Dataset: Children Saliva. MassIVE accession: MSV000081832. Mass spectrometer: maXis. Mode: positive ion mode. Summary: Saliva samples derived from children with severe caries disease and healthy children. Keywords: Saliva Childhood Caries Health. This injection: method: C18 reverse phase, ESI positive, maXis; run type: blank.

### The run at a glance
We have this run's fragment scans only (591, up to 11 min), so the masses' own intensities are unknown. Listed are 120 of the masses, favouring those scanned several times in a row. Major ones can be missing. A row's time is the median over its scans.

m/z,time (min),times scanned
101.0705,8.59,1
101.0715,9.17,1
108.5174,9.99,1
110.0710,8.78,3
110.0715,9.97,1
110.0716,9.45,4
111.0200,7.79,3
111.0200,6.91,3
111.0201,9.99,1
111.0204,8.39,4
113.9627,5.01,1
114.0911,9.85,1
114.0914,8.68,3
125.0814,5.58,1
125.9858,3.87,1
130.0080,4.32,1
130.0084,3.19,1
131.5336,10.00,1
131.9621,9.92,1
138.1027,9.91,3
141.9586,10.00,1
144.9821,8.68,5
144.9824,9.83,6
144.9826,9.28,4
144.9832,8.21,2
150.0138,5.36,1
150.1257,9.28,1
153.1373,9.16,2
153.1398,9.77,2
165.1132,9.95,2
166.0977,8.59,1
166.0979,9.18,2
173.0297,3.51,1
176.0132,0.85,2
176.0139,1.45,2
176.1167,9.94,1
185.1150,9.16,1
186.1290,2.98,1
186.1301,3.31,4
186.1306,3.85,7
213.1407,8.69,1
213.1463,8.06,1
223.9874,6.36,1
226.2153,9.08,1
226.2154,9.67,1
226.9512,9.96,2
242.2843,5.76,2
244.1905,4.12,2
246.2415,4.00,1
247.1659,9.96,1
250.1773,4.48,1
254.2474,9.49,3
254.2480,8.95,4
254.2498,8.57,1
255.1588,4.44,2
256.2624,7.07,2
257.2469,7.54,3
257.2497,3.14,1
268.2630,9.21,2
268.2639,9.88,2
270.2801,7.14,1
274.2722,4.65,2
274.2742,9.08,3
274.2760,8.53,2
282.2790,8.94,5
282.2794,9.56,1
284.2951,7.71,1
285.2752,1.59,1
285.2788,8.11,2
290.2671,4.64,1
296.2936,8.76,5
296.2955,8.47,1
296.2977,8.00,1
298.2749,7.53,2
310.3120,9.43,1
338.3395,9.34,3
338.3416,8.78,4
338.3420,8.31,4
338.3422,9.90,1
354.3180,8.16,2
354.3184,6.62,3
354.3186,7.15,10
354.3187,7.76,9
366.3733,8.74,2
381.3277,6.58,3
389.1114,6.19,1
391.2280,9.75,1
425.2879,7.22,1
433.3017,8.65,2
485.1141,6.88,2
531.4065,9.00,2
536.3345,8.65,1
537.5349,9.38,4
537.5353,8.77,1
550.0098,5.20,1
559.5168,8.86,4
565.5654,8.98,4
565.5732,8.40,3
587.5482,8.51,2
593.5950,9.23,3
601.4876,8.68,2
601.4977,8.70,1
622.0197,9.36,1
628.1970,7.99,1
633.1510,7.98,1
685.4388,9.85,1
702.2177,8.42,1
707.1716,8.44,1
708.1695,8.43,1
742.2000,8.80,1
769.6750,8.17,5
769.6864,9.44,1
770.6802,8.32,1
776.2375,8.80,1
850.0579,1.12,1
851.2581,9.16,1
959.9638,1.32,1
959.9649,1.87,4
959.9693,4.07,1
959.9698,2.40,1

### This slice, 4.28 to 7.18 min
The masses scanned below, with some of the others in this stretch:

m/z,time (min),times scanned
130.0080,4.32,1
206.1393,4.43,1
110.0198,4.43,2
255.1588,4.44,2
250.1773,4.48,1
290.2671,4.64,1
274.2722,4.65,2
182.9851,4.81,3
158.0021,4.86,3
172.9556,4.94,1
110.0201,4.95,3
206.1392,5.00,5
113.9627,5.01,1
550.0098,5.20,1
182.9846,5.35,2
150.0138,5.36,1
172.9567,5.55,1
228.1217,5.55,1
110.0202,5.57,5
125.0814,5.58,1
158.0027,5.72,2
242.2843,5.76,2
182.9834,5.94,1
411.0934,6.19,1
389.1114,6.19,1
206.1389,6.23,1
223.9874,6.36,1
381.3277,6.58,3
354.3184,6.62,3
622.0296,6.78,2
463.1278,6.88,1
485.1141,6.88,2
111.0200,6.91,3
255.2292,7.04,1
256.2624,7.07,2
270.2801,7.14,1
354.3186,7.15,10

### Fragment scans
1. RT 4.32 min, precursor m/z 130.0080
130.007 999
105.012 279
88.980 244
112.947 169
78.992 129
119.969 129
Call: Best ion formula, uncertain: C3H4N3OS+. A better scan would help confirm this.

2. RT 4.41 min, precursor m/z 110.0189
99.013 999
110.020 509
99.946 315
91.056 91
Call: Likely inorganic or metal-containing ion. A better scan would help confirm this.

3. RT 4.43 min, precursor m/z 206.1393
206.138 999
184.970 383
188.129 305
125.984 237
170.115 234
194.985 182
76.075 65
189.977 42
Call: Mass differences fit H2O to 188.129. Assigned product ions: 188.129 C9H18NO3+, 76.075 C3H10NO+. Best ion formula, uncertain: C9H20NO4+.

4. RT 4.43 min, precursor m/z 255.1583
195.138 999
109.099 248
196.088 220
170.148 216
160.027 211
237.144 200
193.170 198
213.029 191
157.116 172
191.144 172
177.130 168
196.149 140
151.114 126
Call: Mass differences fit C6H10O4 to 109.099. The ion is C14H23O4+. A better scan would help confirm this. Some main peaks are unassigned, so the spectrum may be mixed.

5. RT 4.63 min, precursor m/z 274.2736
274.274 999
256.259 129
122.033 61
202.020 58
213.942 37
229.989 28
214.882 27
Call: Best ion formula, uncertain: C16H36NO2+. A better scan would help confirm this.

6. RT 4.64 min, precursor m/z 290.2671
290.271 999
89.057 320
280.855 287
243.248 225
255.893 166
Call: Best ion formula, uncertain: C16H36NO3+. A better scan would help confirm this.

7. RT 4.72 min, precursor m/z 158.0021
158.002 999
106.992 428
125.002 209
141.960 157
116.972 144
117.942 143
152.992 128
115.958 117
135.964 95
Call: Likely calcium adduct ion: CaC6H7ONa+.

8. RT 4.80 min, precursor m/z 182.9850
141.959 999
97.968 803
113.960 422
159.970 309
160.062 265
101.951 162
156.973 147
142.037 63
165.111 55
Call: Likely inorganic or metal-containing ion.

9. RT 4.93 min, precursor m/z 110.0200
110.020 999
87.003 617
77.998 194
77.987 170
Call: Likely inorganic or metal-containing ion. A better scan would help confirm this.

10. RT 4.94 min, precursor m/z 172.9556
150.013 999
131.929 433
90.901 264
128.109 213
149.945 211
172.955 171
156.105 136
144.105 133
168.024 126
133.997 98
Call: Likely inorganic or metal-containing ion. A better scan would help confirm this.

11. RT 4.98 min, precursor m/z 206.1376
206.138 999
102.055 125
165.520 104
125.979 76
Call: Best ion formula, uncertain: C9H20NO4+. A better scan would help confirm this.

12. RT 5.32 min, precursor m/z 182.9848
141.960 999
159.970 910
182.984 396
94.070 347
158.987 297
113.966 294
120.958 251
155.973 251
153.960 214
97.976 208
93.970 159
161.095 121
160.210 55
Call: Likely inorganic or metal-containing ion. A better scan would help confirm this.

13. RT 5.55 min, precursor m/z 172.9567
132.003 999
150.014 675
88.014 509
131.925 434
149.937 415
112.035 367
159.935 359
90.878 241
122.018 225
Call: Likely inorganic or metal-containing ion. A better scan would help confirm this.

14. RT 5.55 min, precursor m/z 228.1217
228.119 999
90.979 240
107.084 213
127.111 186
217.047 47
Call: Best ion formula, uncertain: C9H19NNaO4+. Another ion of the same compound would help confirm this.

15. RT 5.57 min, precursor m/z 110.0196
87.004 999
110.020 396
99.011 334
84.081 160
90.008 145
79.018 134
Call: Likely inorganic or metal-containing ion. A better scan would help confirm this.

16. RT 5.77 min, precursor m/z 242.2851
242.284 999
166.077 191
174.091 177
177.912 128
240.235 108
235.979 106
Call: Best ion formula, uncertain: C16H36N+.

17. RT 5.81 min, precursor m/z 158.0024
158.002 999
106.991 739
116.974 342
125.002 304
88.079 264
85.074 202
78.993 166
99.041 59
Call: Likely inorganic or metal-containing ion. A better scan would help confirm this.

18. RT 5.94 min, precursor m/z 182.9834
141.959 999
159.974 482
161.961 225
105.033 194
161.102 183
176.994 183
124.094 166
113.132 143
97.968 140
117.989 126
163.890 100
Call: Likely inorganic or metal-containing ion. A better scan would help confirm this.

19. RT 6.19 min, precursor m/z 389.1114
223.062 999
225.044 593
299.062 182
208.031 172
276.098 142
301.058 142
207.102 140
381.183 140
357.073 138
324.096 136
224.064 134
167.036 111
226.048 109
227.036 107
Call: Likely siloxane background ion.

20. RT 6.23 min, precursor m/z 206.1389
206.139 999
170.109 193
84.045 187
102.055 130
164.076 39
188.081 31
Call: Likely formula C9H19NO4 ([M+H]+, ion C9H20NO4+).
Structure candidates for C9H19NO4 [M+H]+, most likely first:
- 26% Dexpanthenol, CC(C)(CO)C(O)C(=O)NCCCO
- 4% 1-(1-hydroxy-2-methylbutoxy)pyrrolidine-2,5-diol, CCC(C)C(O)ON1C(O)CCC1O
- 70% none of these

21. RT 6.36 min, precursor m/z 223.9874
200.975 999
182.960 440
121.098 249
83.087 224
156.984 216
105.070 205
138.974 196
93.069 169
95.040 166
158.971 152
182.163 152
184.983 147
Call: No confident match or formula.

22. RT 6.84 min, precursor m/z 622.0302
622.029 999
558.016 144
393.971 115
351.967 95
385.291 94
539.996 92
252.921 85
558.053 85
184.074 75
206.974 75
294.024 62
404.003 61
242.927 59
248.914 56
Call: Mass differences fit CH2O2 + H2O to 558.016.

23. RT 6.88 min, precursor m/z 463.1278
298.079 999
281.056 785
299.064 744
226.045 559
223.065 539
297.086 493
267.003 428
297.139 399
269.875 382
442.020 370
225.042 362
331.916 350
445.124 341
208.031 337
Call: Likely siloxane background ion.

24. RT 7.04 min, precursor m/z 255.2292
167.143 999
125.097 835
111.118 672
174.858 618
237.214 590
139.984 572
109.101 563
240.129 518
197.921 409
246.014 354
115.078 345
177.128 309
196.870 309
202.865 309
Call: No annotation.

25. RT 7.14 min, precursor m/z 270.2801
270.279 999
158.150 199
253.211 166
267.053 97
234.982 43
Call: Best ion formula, uncertain: C17H36NO+.

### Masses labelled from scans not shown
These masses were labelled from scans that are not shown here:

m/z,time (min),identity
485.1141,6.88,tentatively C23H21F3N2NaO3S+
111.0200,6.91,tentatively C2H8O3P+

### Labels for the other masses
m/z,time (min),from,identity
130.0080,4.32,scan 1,tentatively C3H4N3OS+
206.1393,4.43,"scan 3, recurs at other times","tentatively C9H20NO4+ (perhaps background, or a peak's tail)"
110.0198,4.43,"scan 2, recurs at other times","probably an inorganic or metal-containing ion (perhaps background, or a peak's tail)"
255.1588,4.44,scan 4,probably C14H23O4+ (the spectrum may be mixed)
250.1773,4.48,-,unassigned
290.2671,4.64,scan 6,tentatively C16H36NO3+
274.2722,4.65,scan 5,tentatively C16H36NO2+
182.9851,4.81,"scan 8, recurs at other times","probably an inorganic or metal-containing ion (perhaps background, or a peak's tail)"
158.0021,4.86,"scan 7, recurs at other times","probably a calcium adduct ion (perhaps background, or a peak's tail)"
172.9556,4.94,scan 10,probably an inorganic or metal-containing ion
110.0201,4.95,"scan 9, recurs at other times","probably an inorganic or metal-containing ion (perhaps background, or a peak's tail)"
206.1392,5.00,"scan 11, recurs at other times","tentatively C9H20NO4+ (perhaps background, or a peak's tail)"
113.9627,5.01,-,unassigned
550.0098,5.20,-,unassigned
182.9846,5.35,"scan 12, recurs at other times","probably an inorganic or metal-containing ion (perhaps background, or a peak's tail)"
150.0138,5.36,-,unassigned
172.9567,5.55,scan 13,probably an inorganic or metal-containing ion
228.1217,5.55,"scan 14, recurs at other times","tentatively C9H19NNaO4+ (perhaps background, or a peak's tail)"
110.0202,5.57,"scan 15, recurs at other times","probably an inorganic or metal-containing ion (perhaps background, or a peak's tail)"
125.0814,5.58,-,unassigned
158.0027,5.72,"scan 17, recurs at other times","probably an inorganic or metal-containing ion (perhaps background, or a peak's tail)"
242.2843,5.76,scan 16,tentatively C16H36N+
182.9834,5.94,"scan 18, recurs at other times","probably an inorganic or metal-containing ion (perhaps background, or a peak's tail)"
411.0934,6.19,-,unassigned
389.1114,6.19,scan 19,probably a siloxane background ion
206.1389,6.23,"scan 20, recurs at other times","probably C9H19NO4 [M+H]+ (perhaps background, or a peak's tail)"
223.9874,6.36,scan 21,unassigned
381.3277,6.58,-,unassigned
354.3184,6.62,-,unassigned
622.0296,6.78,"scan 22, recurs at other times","unassigned (perhaps background, or a peak's tail)"
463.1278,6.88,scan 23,probably a siloxane background ion
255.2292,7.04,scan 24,unassigned
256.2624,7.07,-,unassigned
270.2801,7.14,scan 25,tentatively C17H36NO+
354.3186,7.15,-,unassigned